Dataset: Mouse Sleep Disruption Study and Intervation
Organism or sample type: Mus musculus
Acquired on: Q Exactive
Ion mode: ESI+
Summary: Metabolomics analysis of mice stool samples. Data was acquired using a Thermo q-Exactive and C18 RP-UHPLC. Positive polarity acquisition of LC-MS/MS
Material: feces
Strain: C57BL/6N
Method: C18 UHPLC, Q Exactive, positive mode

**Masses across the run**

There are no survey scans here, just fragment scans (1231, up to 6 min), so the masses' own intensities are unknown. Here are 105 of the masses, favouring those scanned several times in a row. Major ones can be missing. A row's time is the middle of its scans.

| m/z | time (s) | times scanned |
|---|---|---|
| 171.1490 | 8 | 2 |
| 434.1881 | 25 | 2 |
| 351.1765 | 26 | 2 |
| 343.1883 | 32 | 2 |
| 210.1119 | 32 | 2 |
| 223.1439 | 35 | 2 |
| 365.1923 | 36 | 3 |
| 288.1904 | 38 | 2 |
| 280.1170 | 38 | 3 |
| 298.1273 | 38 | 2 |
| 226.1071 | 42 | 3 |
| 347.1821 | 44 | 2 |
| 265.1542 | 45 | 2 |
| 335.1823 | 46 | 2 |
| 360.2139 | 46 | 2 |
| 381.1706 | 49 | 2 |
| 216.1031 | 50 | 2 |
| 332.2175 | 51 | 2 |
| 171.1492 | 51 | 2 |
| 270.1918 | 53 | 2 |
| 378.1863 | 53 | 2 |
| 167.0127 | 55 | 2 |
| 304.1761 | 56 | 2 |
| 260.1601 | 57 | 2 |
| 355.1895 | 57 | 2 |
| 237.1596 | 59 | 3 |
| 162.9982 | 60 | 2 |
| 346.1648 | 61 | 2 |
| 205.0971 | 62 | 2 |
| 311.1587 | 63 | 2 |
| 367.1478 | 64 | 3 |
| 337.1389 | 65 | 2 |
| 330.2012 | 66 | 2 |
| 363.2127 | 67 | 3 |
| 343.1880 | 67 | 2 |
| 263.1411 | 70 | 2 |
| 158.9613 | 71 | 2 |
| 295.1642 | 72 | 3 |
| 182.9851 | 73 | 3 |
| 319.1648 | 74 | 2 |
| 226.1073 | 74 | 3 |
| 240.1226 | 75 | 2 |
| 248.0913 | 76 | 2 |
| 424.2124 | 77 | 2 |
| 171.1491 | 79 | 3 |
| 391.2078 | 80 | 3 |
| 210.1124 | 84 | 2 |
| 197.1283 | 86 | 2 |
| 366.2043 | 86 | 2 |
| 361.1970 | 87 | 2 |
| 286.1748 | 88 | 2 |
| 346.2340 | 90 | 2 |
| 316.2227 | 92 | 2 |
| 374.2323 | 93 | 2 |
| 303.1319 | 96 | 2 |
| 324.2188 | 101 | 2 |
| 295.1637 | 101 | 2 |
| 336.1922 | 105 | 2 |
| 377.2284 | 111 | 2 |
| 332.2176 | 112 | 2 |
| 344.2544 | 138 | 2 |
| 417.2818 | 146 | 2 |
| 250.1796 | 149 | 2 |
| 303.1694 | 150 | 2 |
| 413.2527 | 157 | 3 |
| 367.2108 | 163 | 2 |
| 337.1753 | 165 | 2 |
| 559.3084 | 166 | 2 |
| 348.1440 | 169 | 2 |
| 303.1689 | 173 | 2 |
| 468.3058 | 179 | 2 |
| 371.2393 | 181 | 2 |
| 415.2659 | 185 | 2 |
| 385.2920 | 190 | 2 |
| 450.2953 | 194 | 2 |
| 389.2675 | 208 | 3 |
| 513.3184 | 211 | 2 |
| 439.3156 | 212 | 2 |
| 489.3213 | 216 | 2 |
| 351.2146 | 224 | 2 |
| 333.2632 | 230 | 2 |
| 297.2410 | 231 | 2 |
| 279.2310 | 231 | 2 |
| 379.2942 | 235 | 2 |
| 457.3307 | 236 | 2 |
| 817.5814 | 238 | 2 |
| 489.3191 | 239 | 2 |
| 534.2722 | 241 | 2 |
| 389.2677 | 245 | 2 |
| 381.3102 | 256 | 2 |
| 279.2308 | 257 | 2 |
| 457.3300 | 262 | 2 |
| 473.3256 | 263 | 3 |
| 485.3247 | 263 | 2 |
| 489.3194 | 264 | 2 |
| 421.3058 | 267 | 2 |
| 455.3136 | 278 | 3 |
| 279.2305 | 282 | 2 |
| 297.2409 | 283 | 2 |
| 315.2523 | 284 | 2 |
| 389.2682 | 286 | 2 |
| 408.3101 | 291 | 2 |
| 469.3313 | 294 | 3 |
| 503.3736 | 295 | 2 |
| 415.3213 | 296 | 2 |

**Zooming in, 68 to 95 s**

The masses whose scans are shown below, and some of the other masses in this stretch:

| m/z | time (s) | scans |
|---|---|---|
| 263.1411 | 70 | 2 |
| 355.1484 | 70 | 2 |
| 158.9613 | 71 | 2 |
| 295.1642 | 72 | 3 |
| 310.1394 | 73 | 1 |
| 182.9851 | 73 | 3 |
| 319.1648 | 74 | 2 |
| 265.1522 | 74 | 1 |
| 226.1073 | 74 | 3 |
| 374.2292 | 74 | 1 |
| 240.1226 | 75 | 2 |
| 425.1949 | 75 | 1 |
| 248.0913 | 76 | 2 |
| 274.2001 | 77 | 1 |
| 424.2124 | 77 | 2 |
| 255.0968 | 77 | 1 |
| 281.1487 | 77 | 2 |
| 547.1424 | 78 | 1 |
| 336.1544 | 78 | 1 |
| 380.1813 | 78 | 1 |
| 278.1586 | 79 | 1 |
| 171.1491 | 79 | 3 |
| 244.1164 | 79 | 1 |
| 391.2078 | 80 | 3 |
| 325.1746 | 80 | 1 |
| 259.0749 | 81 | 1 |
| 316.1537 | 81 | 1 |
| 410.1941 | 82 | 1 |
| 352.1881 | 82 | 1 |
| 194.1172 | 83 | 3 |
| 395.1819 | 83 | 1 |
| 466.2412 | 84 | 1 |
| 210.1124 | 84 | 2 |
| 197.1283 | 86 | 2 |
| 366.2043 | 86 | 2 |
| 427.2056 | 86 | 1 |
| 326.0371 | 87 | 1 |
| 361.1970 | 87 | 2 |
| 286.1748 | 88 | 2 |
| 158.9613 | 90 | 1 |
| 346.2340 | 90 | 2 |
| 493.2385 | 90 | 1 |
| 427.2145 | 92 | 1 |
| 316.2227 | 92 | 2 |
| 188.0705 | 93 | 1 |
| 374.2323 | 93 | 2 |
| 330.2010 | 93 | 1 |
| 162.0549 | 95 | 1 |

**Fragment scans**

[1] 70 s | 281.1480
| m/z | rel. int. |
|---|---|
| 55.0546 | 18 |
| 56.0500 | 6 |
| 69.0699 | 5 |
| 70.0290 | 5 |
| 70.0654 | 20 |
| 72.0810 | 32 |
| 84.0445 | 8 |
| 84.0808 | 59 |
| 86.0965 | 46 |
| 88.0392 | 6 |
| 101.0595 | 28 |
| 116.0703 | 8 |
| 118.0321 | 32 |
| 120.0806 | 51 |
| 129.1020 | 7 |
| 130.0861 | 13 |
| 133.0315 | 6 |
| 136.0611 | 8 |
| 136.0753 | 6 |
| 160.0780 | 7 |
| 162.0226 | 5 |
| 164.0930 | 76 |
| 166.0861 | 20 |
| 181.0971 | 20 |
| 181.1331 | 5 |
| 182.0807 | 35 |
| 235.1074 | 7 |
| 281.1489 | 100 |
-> Tentative composition C14H21N2O4+. Another ion of the same compound would help confirm this. Estimated probability 0.68.
Peak assignments:
  m/z 55.0546 C4H7+
  m/z 56.0500 C3H6N+
  m/z 69.0699 C5H9+
  m/z 70.0290 C3H4NO+
  m/z 70.0654 C4H8N+
  m/z 72.0810 C4H10N+
  m/z 84.0445 C4H6NO+ loss of C10H15NO3
  m/z 84.0808 C5H10N+ loss of C9H11NO4
  m/z 86.0965 C5H12N+ loss of C9H9NO4
  m/z 88.0392 C3H6NO2+ loss of C11H15NO2
  m/z 101.0595 C5H9O2+ loss of C9H12N2O2
  m/z 116.0703 C5H10NO2+ loss of C9H11NO2
  m/z 120.0806 C8H10N+ loss of C6H11NO4
  m/z 129.1020 C6H13N2O+ loss of C8H8O3
  m/z 136.0611 C4H10NO4+ loss of C10H11N
  m/z 136.0753 C8H10NO+ loss of C6H11NO3
  m/z 166.0861 C9H12NO2+ loss of C5H9NO2
  m/z 181.0971 C9H13N2O2+ loss of C5H8O2
  m/z 181.1331 C10H17N2O+ loss of C4H4O3
  m/z 182.0807 C9H12NO3+ loss of C5H9NO
  m/z 235.1074 C12H15N2O3+ loss of C2H6O
  m/z 281.1489 C14H21N2O4+ precursor

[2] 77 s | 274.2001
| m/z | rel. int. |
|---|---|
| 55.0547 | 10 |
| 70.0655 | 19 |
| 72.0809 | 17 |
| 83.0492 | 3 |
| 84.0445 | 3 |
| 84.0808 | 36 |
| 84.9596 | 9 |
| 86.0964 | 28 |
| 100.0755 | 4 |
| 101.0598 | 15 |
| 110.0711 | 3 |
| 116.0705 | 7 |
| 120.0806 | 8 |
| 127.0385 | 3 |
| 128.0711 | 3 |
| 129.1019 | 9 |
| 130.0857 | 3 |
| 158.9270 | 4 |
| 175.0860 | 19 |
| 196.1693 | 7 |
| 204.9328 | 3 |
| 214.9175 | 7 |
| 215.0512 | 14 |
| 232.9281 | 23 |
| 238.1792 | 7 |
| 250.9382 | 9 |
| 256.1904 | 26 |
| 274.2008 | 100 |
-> Likely formula C14H27NO4 ([M+H]+, ion C14H28NO4+). Estimated probability 0.83.
Peak assignments:
  m/z 55.0547 C4H7+
  m/z 70.0655 C4H8N+
  m/z 72.0809 C4H10N+
  m/z 83.0492 C5H7O+ loss of C9H21NO3
  m/z 84.0445 C4H6NO+ loss of C10H22O3
  m/z 84.0808 C5H10N+ loss of C9H18O4
  m/z 86.0964 C5H12N+ loss of C9H16O4
  m/z 100.0755 C5H10NO+ loss of C9H18O3
  m/z 101.0598 C5H9O2+ loss of C9H19NO2
  m/z 116.0705 C5H10NO2+ loss of C9H18O2
  m/z 120.0806 C8H10N+
  m/z 127.0385 C6H7O3+
  m/z 128.0711 C6H10NO2+ loss of C8H18O2
  m/z 196.1693 C12H22NO+ loss of C2H6O3
  m/z 238.1792 C14H24NO2+ loss of 2 H2O
  m/z 256.1904 C14H26NO3+ loss of H2O
  m/z 274.2008 C14H28NO4+ precursor

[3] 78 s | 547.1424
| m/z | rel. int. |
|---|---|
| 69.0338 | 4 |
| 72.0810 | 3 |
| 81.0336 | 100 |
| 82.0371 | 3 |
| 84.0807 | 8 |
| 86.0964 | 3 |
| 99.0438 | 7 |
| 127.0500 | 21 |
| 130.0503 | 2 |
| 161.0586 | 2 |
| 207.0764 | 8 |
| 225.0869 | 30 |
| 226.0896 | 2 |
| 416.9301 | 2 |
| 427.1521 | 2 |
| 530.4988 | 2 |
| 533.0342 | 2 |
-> [M+H]+ of C20H27N4O12P; best candidate, uncertain: Cc1cn(C2CC(O)C(COP(=O)(O)OC3CC(n4cc(C)c(=O)[nH]c4=O)OC3CO)O2)c(=O)[nH]c1=O. Estimated probability 0.54.
Peak assignments:
  m/z 81.0336 C5H5O+
  m/z 84.0807 C5H10N+
  m/z 99.0438 C5H7O2+
  m/z 127.0500 C5H7N2O2+
  m/z 207.0764 C10H11N2O3+

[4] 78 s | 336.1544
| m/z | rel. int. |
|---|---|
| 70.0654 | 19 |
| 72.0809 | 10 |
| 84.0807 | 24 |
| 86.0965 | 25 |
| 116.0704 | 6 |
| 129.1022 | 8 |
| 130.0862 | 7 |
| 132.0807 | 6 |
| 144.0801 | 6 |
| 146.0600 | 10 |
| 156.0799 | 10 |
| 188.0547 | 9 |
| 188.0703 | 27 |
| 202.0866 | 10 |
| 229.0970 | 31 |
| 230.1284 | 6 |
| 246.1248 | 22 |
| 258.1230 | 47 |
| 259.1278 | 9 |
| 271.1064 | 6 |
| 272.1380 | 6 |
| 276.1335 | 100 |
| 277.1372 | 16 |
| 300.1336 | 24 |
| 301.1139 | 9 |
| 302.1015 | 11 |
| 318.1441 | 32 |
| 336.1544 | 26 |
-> Tentative composition C16H22N3O5+. This scan alone may not settle the call. Estimated probability 0.90.
Peak assignments:
  m/z 70.0654 C4H8N+
  m/z 72.0809 C4H10N+
  m/z 84.0807 C5H10N+
  m/z 86.0965 C5H12N+
  m/z 116.0704 C5H10NO2+
  m/z 129.1022 C6H13N2O+
  m/z 132.0807 C9H10N+
  m/z 144.0801 C10H10N+ loss of C6H12N2O5
  m/z 146.0600 C9H8NO+ loss of C7H14N2O4
  m/z 156.0799 C11H10N+ loss of C5H12N2O5
  m/z 188.0547 C7H10NO5+ loss of C9H12N2
  m/z 188.0703 C11H10NO2+ loss of C5H12N2O3
  m/z 202.0866 C12H12NO2+ loss of C4H10N2O3
  m/z 229.0970 C13H13N2O2+ loss of C3H9NO3
  m/z 230.1284 C13H16N3O+ loss of C3H6O4
  m/z 258.1230 C14H16N3O2+ loss of C2H6O3
  m/z 271.1064 C15H15N2O3+
  m/z 272.1380 C15H18N3O2+ loss of CH2O2 + H2O
  m/z 276.1335 C14H18N3O3+ loss of C2H4O2
  m/z 300.1336 C16H18N3O3+ loss of 2 H2O
  m/z 318.1441 C16H20N3O4+ loss of H2O
  m/z 336.1544 C16H22N3O5+ precursor

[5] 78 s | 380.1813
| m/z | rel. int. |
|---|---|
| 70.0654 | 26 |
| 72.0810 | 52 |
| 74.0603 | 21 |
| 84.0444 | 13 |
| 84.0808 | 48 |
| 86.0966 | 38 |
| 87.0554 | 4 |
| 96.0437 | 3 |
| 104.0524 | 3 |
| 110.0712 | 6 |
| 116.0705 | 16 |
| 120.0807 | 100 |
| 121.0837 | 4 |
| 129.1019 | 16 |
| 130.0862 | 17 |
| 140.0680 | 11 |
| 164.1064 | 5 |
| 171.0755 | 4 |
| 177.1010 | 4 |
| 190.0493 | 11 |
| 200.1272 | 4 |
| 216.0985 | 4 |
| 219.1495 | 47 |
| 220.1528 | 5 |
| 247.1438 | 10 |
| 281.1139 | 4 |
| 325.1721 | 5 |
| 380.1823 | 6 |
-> Likely formula C18H25N3O6 ([M+H]+, ion C18H26N3O6+). Estimated probability 0.85.
Peak assignments:
  m/z 70.0654 C4H8N+
  m/z 72.0810 C4H10N+
  m/z 74.0603 C3H8NO+
  m/z 84.0444 C4H6NO+
  m/z 84.0808 C5H10N+
  m/z 86.0966 C5H12N+
  m/z 110.0712 C5H8N3+
  m/z 116.0705 C5H10NO2+
  m/z 120.0807 C8H10N+
  m/z 129.1019 C6H13N2O+
  m/z 164.1064 C10H14NO+
  m/z 171.0755 C7H11N2O3+
  m/z 190.0493 C10H8NO3+ loss of C8H18N2O3
  m/z 200.1272 C10H18NO3+ loss of C8H8N2O3
  m/z 216.0985 C8H14N3O4+ loss of C10H12O2
  m/z 219.1495 C13H19N2O+ loss of C5H7NO5
  m/z 247.1438 C14H19N2O2+ loss of C4H7NO4
  m/z 380.1823 C18H26N3O6+ precursor
Possible structures for C18H25N3O6 [M+H]+ (probability):
  Val-Phe-Asp, CC(C)C(N)C(=O)NC(Cc1ccccc1)C(=O)NC(CC(=O)O)C(=O)O, p=10%
  something else, p=90%

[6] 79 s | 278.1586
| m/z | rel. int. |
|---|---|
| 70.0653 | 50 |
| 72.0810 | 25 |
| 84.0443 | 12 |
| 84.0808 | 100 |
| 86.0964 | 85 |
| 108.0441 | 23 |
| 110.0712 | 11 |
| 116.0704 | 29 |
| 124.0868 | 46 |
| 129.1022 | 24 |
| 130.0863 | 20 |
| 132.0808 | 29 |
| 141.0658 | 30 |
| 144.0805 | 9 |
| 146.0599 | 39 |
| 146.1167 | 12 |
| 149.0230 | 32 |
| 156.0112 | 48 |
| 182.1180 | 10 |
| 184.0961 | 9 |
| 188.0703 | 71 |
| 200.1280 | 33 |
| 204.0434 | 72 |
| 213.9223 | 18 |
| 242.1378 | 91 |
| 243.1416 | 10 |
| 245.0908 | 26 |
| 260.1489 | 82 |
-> Tentative composition C12H24NO6+. Estimated probability 0.70.
Peak assignments:
  m/z 70.0653 C4H8N+
  m/z 72.0810 C4H10N+
  m/z 84.0443 C4H6NO+ loss of C8H18O5
  m/z 84.0808 C5H10N+ loss of C7H14O6
  m/z 86.0964 C5H12N+ loss of C7H12O6
  m/z 108.0441 C6H6NO+
  m/z 116.0704 C5H10NO2+ loss of C7H14O4
  m/z 132.0808 C9H10N+
  m/z 144.0805 C10H10N+
  m/z 146.0599 C9H8NO+
  m/z 146.1167 C7H16NO2+ loss of C5H8O4
  m/z 149.0230 C8H5O3+
  m/z 182.1180 C10H16NO2+
  m/z 184.0961 C9H14NO3+
  m/z 200.1280 C10H18NO3+ loss of C2H6O3
  m/z 242.1378 C12H20NO4+ loss of 2 H2O
  m/z 260.1489 C12H22NO5+ loss of H2O

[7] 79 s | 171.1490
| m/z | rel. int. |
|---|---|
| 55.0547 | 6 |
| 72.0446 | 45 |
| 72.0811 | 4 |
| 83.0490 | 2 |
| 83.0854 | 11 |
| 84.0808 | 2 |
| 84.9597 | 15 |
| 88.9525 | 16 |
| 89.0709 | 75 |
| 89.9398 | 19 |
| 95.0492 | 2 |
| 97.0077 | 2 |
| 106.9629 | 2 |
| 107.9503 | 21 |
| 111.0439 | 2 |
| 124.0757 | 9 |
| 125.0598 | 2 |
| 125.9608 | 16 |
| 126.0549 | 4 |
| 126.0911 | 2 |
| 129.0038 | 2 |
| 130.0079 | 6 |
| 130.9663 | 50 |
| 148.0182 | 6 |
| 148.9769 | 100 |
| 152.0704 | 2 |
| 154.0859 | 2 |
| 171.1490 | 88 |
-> Tentative composition C9H19N2O+. Some main peaks are unassigned, so the spectrum may be mixed.

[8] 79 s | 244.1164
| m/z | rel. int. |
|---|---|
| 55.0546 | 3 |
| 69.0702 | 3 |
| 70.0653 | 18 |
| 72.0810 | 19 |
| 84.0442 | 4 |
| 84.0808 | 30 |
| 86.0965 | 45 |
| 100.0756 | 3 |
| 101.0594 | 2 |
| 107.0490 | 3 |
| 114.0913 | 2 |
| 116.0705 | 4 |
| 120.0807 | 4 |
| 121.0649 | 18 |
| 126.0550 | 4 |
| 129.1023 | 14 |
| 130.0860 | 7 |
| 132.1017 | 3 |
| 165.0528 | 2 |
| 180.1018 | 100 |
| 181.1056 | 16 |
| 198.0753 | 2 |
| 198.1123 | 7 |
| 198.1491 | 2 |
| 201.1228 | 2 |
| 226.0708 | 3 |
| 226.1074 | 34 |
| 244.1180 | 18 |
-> Likely formula C11H17NO5 ([M+H]+, ion C11H18NO5+). Estimated probability 0.82. Likely class: Carboxylic acids and derivatives.
Peak assignments:
  m/z 70.0653 C4H8N+ loss of C7H10O5
  m/z 72.0810 C4H10N+ loss of C7H8O5
  m/z 84.0808 C5H10N+ loss of C6H8O5
  m/z 86.0965 C5H12N+ loss of C6H6O5
  m/z 121.0649 C8H9O+ loss of C3H9NO4
  m/z 180.1018 C10H14NO2+ loss of CH2O2 + H2O
  m/z 198.1123 C10H16NO3+ loss of CH2O2
  m/z 226.1074 C11H16NO4+ loss of H2O
  m/z 244.1180 C11H18NO5+ precursor
Possible structures for C11H17NO5 [M+H]+ (probability):
  CC(C)C(NC(=O)CC=CCC(=O)O)C(=O)O (in silico), p=16%
  something else, p=84%

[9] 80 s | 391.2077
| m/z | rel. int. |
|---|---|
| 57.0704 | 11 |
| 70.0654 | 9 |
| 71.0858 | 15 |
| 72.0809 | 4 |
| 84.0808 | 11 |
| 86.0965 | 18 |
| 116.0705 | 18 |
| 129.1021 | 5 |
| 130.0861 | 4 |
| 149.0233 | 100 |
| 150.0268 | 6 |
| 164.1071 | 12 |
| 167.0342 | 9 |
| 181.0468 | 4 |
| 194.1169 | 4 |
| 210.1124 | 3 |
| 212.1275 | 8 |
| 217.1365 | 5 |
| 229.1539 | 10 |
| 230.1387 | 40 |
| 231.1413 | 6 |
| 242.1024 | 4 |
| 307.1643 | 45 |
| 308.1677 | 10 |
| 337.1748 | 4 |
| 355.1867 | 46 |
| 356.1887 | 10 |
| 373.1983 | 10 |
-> Likely formula C17H30N2O8 ([M+H]+, ion C17H31N2O8+). This scan alone may not settle the call. Estimated probability 0.86.
Peak assignments:
  m/z 57.0704 C4H9+
  m/z 70.0654 C4H8N+
  m/z 71.0858 C5H11+
  m/z 72.0809 C4H10N+
  m/z 84.0808 C5H10N+
  m/z 86.0965 C5H12N+
  m/z 116.0705 C5H10NO2+
  m/z 129.1021 C6H13N2O+
  m/z 149.0233 C8H5O3+
  m/z 164.1071 C10H14NO+
  m/z 167.0342 C8H7O4+
  m/z 194.1169 C11H16NO2+ loss of C6H15NO6
  m/z 212.1275 C11H18NO3+ loss of C6H13NO5
  m/z 229.1539 C11H21N2O3+ loss of C6H10O5
  m/z 230.1387 C11H20NO4+ loss of C6H11NO4
  m/z 307.1643 C16H23N2O4+
  m/z 337.1748 C17H25N2O5+ loss of 3 H2O
  m/z 355.1867 C17H27N2O6+ loss of 2 H2O
  m/z 373.1983 C17H29N2O7+ loss of H2O
Possible structures for C17H30N2O8 [M+H]+ (probability):
  CC(C)CC(NCC(=O)C(O)C(O)C(O)CO)C(=O)N1CCCC1C(=O)O (in silico), p=12%
  something else, p=88%

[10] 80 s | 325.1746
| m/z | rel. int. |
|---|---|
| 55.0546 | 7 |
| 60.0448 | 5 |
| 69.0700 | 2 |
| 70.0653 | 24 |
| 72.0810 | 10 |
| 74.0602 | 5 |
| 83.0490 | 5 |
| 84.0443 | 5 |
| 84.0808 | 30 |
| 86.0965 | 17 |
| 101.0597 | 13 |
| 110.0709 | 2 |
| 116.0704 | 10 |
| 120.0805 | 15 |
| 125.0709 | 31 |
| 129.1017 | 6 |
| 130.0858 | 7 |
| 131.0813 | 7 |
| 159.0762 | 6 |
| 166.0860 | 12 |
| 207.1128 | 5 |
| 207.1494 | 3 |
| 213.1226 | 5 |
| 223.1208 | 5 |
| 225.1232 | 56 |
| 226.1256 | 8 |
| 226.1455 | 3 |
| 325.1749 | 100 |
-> Tentative composition C16H25N2O5+. The call may need more than this one scan. Estimated probability 0.62.
Peak assignments:
  m/z 55.0546 C4H7+
  m/z 60.0448 C2H6NO+
  m/z 70.0653 C4H8N+
  m/z 72.0810 C4H10N+
  m/z 74.0602 C3H8NO+
  m/z 83.0490 C5H7O+
  m/z 84.0443 C4H6NO+
  m/z 84.0808 C5H10N+
  m/z 86.0965 C5H12N+
  m/z 101.0597 C5H9O2+
  m/z 116.0704 C5H10NO2+
  m/z 120.0805 C8H10N+
  m/z 125.0709 C6H9N2O+
  m/z 129.1017 C6H13N2O+ loss of C10H12O4
  m/z 131.0813 C5H11N2O2+ loss of C11H14O3
  m/z 159.0762 C6H11N2O3+ loss of C10H14O2
  m/z 166.0860 C9H12NO2+ loss of C7H13NO3
  m/z 207.1128 C11H15N2O2+ loss of C5H10O3
  m/z 207.1494 C12H19N2O+ loss of C4H6O4
  m/z 213.1226 C10H17N2O3+ loss of C6H8O2
  m/z 225.1232 C11H17N2O3+ loss of C5H8O2
  m/z 325.1749 C16H25N2O5+ precursor

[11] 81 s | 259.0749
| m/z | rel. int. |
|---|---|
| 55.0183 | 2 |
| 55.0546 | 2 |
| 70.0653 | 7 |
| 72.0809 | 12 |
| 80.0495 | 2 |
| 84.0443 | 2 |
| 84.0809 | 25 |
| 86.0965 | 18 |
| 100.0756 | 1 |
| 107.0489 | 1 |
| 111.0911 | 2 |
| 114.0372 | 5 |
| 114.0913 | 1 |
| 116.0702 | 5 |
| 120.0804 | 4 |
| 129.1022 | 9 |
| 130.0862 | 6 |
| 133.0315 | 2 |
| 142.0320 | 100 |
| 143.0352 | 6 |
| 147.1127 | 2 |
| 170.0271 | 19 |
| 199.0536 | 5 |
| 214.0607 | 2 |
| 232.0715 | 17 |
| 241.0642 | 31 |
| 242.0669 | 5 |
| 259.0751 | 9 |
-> Likely formula C10H14N2O4S ([M+H]+, ion C10H15N2O4S+). Estimated probability 0.70. Likely class: Carboxylic acids and derivatives.
Peak assignments:
  m/z 70.0653 C4H8N+ loss of C6H7NO4S
  m/z 72.0809 C4H10N+ loss of C6H5NO4S
  m/z 84.0809 C5H10N+ loss of C5H5NO4S
  m/z 86.0965 C5H12N+ loss of C5H3NO4S
  m/z 114.0372 C5H8NS+ loss of C5H7NO4
  m/z 116.0702 C5H10NO2+ loss of C5H5NO2S
  m/z 129.1022 C6H13N2O+ loss of C4H2O3S
  m/z 142.0320 C6H8NOS+ loss of C4H7NO3
  m/z 170.0271 C7H8NO2S+ loss of C3H7NO2
  m/z 199.0536 C8H11N2O2S+ loss of C2H4O2
  m/z 241.0642 C10H13N2O3S+ loss of H2O
  m/z 259.0751 C10H15N2O4S+ precursor

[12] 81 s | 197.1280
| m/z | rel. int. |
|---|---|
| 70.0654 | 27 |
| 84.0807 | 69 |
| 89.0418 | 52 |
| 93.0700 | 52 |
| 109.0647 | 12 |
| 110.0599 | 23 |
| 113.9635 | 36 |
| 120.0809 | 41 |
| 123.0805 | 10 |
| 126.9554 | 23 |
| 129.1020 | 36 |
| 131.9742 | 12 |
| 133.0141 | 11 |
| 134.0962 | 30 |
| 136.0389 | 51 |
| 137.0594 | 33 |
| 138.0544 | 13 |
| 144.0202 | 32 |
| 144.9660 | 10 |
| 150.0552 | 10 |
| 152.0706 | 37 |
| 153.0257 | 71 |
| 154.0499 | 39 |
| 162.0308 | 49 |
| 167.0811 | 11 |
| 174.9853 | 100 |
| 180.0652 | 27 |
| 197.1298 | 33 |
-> Tentative composition C10H17N2O2+.

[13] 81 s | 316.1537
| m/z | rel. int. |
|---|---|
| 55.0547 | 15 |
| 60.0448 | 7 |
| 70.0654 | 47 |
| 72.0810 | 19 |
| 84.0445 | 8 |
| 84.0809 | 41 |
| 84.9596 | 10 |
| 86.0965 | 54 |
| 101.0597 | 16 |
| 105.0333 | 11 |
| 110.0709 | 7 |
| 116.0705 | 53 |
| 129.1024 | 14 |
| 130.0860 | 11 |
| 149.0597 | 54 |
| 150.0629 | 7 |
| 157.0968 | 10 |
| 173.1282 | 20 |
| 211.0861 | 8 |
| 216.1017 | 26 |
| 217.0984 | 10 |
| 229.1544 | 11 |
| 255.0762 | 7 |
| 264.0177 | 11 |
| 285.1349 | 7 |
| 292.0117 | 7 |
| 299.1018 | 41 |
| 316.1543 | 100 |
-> Tentative composition C18H22NO4+. Another ion of the same compound would help confirm this. Estimated probability 0.64.
Peak assignments:
  m/z 55.0547 C4H7+
  m/z 60.0448 C2H6NO+
  m/z 70.0654 C4H8N+
  m/z 72.0810 C4H10N+
  m/z 84.0445 C4H6NO+
  m/z 84.0809 C5H10N+
  m/z 86.0965 C5H12N+
  m/z 101.0597 C5H9O2+
  m/z 105.0333 C7H5O+
  m/z 116.0705 C5H10NO2+
  m/z 149.0597 C9H9O2+ loss of C9H13NO2
  m/z 216.1017 C13H14NO2+ loss of C5H8O2
  m/z 285.1349 C17H19NO3+•
  m/z 316.1543 C18H22NO4+ precursor

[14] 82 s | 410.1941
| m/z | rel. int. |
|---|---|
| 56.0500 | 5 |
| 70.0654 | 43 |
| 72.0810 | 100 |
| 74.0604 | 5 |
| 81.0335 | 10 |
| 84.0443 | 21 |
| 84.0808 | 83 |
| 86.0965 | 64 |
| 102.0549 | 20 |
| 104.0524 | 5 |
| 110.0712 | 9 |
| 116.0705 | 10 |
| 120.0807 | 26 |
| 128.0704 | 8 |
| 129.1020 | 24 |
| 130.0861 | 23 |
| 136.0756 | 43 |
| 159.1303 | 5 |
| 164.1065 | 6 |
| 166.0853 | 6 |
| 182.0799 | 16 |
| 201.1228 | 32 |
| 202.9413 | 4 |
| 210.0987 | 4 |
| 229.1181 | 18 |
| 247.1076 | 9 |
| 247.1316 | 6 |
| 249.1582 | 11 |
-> Likely formula C19H27N3O7 ([M+H]+, ion C19H28N3O7+). This scan alone may not settle the call. Estimated probability 0.76.
Peak assignments:
  m/z 56.0500 C3H6N+
  m/z 70.0654 C4H8N+
  m/z 72.0810 C4H10N+
  m/z 74.0604 C3H8NO+
  m/z 81.0335 C5H5O+
  m/z 84.0443 C4H6NO+
  m/z 84.0808 C5H10N+
  m/z 86.0965 C5H12N+
  m/z 102.0549 C4H8NO2+
  m/z 110.0712 C5H8N3+
  m/z 116.0705 C5H10NO2+
  m/z 120.0807 C8H10N+
  m/z 128.0704 C6H10NO2+
  m/z 129.1020 C6H13N2O+
  m/z 136.0756 C8H10NO+
  m/z 164.1065 C10H14NO+
  m/z 166.0853 C9H12NO2+
  m/z 182.0799 C9H12NO3+
  m/z 201.1228 C9H17N2O3+
  m/z 229.1181 C10H17N2O4+ loss of C9H11NO3
  m/z 247.1076 C13H15N2O3+ loss of C6H13NO4
  m/z 247.1316 C15H19O3+ loss of C4H9N3O4
  m/z 249.1582 C14H21N2O2+ loss of C5H7NO5
Possible structures for C19H27N3O7 [M+H]+ (probability):
  Val-Glu-Tyr, CC(C)C(N)C(=O)NC(CCC(=O)O)C(=O)NC(Cc1ccc(O)cc1)C(=O)O, p=11%
  Glu-Val-Tyr, CC(C)C(NC(=O)C(N)CCC(=O)O)C(=O)NC(Cc1ccc(O)cc1)C(=O)O, p=6%
  something else, p=83%

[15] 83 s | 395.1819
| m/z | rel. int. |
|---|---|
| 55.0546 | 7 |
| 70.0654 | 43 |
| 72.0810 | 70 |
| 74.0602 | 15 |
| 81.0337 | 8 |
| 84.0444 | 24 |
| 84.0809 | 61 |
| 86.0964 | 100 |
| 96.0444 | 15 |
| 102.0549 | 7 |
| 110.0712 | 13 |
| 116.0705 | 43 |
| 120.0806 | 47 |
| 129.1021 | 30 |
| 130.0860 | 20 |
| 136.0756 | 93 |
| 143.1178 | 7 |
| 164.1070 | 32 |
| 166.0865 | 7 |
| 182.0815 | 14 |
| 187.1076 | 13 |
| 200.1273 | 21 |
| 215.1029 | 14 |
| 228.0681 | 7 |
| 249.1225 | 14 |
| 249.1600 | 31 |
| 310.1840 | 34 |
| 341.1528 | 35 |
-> By mass alone: 120.0806 C8H10N+, 116.0705 C5H10NO2+, 102.0549 C4H8NO2+, 86.0964 C5H12N+, 84.0809 C5H10N+, 84.0444 C4H6NO+, 74.0602 C3H8NO+, 72.0810 C4H10N+, 70.0654 C4H8N+, 55.0546 C4H7+.

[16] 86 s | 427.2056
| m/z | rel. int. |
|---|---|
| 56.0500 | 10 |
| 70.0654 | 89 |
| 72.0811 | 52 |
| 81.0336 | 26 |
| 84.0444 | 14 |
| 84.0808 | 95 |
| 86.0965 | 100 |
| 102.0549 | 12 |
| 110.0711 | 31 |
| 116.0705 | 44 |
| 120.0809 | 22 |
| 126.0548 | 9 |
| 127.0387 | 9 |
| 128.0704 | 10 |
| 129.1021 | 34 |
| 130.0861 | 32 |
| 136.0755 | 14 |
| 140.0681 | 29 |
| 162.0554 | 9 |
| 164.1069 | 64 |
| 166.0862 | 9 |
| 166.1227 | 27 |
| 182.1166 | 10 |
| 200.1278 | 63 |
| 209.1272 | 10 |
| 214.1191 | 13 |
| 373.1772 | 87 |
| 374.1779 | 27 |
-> Likely formula C20H30N2O8 ([M+H]+, ion C20H31N2O8+). This scan alone may not settle the call. Estimated probability 0.74.
Peak assignments:
  m/z 56.0500 C3H6N+
  m/z 70.0654 C4H8N+
  m/z 72.0811 C4H10N+
  m/z 81.0336 C5H5O+
  m/z 84.0444 C4H6NO+
  m/z 84.0808 C5H10N+
  m/z 86.0965 C5H12N+
  m/z 102.0549 C4H8NO2+
  m/z 116.0705 C5H10NO2+
  m/z 120.0809 C8H10N+
  m/z 126.0548 C6H8NO2+
  m/z 127.0387 C6H7O3+
  m/z 128.0704 C6H10NO2+
  m/z 129.1021 C6H13N2O+
  m/z 136.0755 C8H10NO+
  m/z 162.0554 C9H8NO2+
  m/z 164.1069 C10H14NO+
  m/z 166.0862 C9H12NO2+
  m/z 166.1227 C10H16NO+
  m/z 182.1166 C10H16NO2+
  m/z 200.1278 C10H18NO3+
  m/z 209.1272 C11H17N2O2+
  m/z 373.1772 C20H25N2O5+ loss of 3 H2O
Possible structures for C20H30N2O8 [M+H]+ (probability):
  CC(C)C(NC(=O)C(Cc1ccccc1)NCC(=O)C(O)C(O)C(O)CO)C(=O)O (in silico), p=10%
  something else, p=90%

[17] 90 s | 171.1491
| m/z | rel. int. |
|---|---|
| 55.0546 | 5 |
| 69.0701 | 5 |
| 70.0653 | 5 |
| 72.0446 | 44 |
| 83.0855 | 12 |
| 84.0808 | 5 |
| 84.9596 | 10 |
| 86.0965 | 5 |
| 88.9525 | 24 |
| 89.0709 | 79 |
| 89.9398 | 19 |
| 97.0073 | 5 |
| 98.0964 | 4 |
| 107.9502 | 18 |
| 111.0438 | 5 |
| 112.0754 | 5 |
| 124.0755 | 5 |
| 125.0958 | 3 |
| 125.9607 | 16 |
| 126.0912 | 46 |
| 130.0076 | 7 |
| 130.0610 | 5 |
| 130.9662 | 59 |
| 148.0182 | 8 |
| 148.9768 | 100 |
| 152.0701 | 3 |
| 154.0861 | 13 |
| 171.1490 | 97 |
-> Composition C9H19N2O+; not identified further. This scan alone may not settle the call.

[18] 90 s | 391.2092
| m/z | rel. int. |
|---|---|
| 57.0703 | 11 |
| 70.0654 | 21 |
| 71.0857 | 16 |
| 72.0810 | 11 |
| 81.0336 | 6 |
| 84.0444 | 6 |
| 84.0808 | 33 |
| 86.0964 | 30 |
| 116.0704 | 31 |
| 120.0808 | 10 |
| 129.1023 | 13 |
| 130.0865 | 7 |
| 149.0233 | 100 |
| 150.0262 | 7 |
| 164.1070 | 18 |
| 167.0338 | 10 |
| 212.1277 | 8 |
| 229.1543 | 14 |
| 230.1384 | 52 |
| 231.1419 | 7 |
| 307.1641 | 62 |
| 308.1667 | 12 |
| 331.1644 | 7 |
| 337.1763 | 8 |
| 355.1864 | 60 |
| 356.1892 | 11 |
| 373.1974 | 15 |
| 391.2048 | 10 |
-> Likely formula C17H30N2O8 ([M+H]+, ion C17H31N2O8+). This scan alone may not settle the call. Estimated probability 0.84.
Peak assignments:
  m/z 57.0703 C4H9+
  m/z 70.0654 C4H8N+
  m/z 71.0857 C5H11+
  m/z 72.0810 C4H10N+
  m/z 81.0336 C5H5O+
  m/z 84.0444 C4H6NO+
  m/z 84.0808 C5H10N+
  m/z 86.0964 C5H12N+
  m/z 116.0704 C5H10NO2+
  m/z 120.0808 C8H10N+
  m/z 129.1023 C6H13N2O+
  m/z 149.0233 C8H5O3+
  m/z 164.1070 C10H14NO+
  m/z 167.0338 C8H7O4+
  m/z 212.1277 C11H18NO3+ loss of C6H13NO5
  m/z 229.1543 C11H21N2O3+ loss of C6H10O5
  m/z 230.1384 C11H20NO4+ loss of C6H11NO4
  m/z 307.1641 C16H23N2O4+
  m/z 337.1763 C17H25N2O5+ loss of 3 H2O
  m/z 355.1864 C17H27N2O6+ loss of 2 H2O
  m/z 373.1974 C17H29N2O7+ loss of H2O
  m/z 391.2048 C17H31N2O8+ precursor
Possible structures for C17H30N2O8 [M+H]+ (probability):
  CC(C)CC(NCC(=O)C(O)C(O)C(O)CO)C(=O)N1CCCC1C(=O)O (in silico), p=12%
  something else, p=88%

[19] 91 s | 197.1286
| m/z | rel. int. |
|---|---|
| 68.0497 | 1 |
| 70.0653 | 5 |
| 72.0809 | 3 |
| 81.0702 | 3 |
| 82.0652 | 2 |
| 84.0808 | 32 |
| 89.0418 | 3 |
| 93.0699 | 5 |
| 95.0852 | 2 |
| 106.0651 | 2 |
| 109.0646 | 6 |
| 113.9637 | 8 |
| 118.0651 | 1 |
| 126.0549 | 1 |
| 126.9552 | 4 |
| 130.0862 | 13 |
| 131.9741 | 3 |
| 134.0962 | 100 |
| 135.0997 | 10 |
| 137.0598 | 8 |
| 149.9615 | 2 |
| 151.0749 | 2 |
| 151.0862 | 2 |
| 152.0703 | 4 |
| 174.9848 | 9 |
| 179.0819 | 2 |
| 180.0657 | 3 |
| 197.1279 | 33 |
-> [M+H]+ of C10H16N2O2; best candidate, uncertain: alpha-Amino-1H-pyrrole-1-hexanoic acid, NC(CCCCn1cccc1)C(=O)O. Estimated probability 0.60. Likely class: Carboxylic acids and derivatives.
Peak assignments:
  m/z 70.0653 C4H8N+ loss of C6H9NO2
  m/z 84.0808 C5H10N+ loss of C5H7NO2
  m/z 93.0699 C7H9+ loss of C3H8N2O2
  m/z 109.0646 C7H9O+ loss of C3H8N2O
  m/z 134.0962 C9H12N+ loss of CH5NO2
  m/z 137.0598 C8H9O2+ loss of C2H8N2
  m/z 197.1279 C10H17N2O2+ precursor
Possible structures for C10H16N2O2 [M+H]+ (probability):
  alpha-Amino-1H-pyrrole-1-hexanoic acid, NC(CCCCn1cccc1)C(=O)O, p=60%
  Amyclenomycin, NC1C=CC(CCC(N)C(=O)O)C=C1, p=6%
  something else, p=34%

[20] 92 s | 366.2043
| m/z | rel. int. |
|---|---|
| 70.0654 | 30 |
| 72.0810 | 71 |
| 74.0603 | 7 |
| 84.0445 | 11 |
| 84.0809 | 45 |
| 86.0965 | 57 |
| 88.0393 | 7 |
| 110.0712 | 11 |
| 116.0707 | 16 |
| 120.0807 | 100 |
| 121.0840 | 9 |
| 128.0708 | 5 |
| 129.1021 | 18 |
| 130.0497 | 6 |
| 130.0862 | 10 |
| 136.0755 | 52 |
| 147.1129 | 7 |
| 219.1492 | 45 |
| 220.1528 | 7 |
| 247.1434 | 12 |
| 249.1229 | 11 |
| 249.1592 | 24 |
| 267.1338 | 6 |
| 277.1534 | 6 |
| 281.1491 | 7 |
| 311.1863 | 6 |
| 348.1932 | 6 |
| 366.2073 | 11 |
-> Tentatively Val-Phe-Thr, CC(C)C(N)C(=O)NC(Cc1ccccc1)C(=O)NC(C(=O)O)C(C)O or a related isomer (C18H27N3O5, [M+H]+). Estimated probability 0.69. Likely class: Polypeptides.
Peak assignments:
  m/z 70.0654 C4H8N+
  m/z 72.0810 C4H10N+
  m/z 74.0603 C3H8NO+
  m/z 84.0445 C4H6NO+
  m/z 84.0809 C5H10N+
  m/z 86.0965 C5H12N+
  m/z 88.0393 C3H6NO2+
  m/z 110.0712 C5H8N3+
  m/z 116.0707 C5H10NO2+
  m/z 120.0807 C8H10N+
  m/z 128.0708 C6H10NO2+
  m/z 129.1021 C6H13N2O+
  m/z 130.0497 C5H8NO3+
  m/z 136.0755 C8H10NO+
  m/z 147.1129 C6H15N2O2+
  m/z 219.1492 C13H19N2O+ loss of C5H9NO4
  m/z 247.1434 C14H19N2O2+ loss of C4H9NO3
  m/z 249.1229 C13H17N2O3+ loss of C5H11NO2
  m/z 249.1592 C14H21N2O2+ loss of C4H7NO3
  m/z 267.1338 C13H19N2O4+ loss of C5H9NO
  m/z 277.1534 C15H21N2O3+ loss of C3H7NO2
  m/z 281.1491 C14H21N2O4+ loss of C4H7NO
  m/z 311.1863 C17H27O5+ loss of CHN3
  m/z 348.1932 C18H26N3O4+ loss of H2O

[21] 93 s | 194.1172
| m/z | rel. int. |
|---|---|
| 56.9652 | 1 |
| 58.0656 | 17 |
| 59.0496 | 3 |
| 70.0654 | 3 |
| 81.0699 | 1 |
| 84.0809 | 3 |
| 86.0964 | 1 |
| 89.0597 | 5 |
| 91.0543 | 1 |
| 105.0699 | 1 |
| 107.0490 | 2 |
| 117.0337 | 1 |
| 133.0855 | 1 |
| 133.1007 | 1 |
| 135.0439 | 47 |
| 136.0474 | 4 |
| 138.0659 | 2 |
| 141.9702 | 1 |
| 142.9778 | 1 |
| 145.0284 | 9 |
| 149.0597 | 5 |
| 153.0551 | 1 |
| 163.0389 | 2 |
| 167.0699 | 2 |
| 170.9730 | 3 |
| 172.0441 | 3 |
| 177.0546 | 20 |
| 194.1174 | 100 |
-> Tentative composition C11H16NO2+. Estimated probability 0.79.
Peak assignments:
  m/z 58.0656 C3H8N+ loss of C8H8O2
  m/z 59.0496 C3H7O+ loss of C8H9NO
  m/z 70.0654 C4H8N+ loss of C7H8O2
  m/z 84.0809 C5H10N+ loss of C6H6O2
  m/z 107.0490 C7H7O+ loss of C4H9NO
  m/z 135.0439 C8H7O2+ loss of C3H9N
  m/z 149.0597 C9H9O2+ loss of C2H7N
  m/z 194.1174 C11H16NO2+ precursor
Possible structures for C11H16NO2 [M]+ (probability):
  (4-carboxyphenyl)methyl-trimethylazanium, C[N+](C)(C)Cc1ccc(C(=O)O)cc1, p=16%
  something else, p=84%

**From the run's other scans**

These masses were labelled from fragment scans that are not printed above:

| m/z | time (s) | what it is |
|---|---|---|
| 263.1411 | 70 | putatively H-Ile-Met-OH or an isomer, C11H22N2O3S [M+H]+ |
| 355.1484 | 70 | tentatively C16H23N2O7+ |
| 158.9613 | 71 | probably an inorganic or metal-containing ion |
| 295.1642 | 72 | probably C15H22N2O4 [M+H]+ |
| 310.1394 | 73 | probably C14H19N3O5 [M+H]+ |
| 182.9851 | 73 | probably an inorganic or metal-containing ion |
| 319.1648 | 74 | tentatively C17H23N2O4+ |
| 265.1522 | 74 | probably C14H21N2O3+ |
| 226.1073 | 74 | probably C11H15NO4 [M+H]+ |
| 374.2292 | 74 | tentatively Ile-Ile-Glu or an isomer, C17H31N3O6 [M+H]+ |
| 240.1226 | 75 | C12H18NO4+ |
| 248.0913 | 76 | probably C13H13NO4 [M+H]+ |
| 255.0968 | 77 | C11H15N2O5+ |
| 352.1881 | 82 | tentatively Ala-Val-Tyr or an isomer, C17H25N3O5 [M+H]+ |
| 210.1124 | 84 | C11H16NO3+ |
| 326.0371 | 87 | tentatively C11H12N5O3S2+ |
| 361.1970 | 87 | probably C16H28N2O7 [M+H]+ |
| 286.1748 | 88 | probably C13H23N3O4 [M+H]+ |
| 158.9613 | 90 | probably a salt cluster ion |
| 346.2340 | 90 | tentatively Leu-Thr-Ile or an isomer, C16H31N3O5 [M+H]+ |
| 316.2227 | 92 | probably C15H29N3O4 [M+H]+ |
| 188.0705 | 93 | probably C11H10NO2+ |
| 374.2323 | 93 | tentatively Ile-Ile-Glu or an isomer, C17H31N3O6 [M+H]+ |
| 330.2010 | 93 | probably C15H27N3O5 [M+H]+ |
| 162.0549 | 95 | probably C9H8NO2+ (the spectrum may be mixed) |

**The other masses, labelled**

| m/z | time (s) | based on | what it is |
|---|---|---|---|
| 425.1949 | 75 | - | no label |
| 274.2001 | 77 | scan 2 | probably C14H27NO4 [M+H]+ |
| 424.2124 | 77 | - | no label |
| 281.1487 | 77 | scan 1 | tentatively C14H21N2O4+ |
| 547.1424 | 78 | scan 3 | tentatively Cc1cn(C2CC(O)C(COP(=O)(O)OC3CC(n4cc(C)c(=O)[nH]c4=O)OC3CO)O2)c(=O)[nH]c1=O, C20H27N4O12P [M+H]+ |
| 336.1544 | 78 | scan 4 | tentatively C16H22N3O5+ |
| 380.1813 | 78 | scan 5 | probably C18H25N3O6 [M+H]+ |
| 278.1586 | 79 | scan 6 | tentatively C12H24NO6+ |
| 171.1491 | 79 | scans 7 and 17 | tentatively C9H19N2O+ (the spectrum may be mixed) |
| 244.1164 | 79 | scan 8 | probably C11H17NO5 [M+H]+ |
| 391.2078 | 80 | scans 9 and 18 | probably C17H30N2O8 [M+H]+ |
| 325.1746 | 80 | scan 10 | tentatively C16H25N2O5+ |
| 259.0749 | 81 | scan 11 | probably C10H14N2O4S [M+H]+ |
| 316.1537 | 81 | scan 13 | tentatively C18H22NO4+ |
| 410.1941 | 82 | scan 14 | probably C19H27N3O7 [M+H]+ |
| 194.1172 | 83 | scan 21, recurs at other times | tentatively C11H16NO2+ (perhaps background, or a peak's tail) |
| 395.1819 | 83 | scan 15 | no label |
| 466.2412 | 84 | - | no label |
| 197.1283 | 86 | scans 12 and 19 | tentatively alpha-Amino-1H-pyrrole-1-hexanoic acid, C10H16N2O2 [M+H]+ |
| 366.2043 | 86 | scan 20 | tentatively Val-Phe-Thr or an isomer, C18H27N3O5 [M+H]+ |
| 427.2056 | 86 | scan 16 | probably C20H30N2O8 [M+H]+ |
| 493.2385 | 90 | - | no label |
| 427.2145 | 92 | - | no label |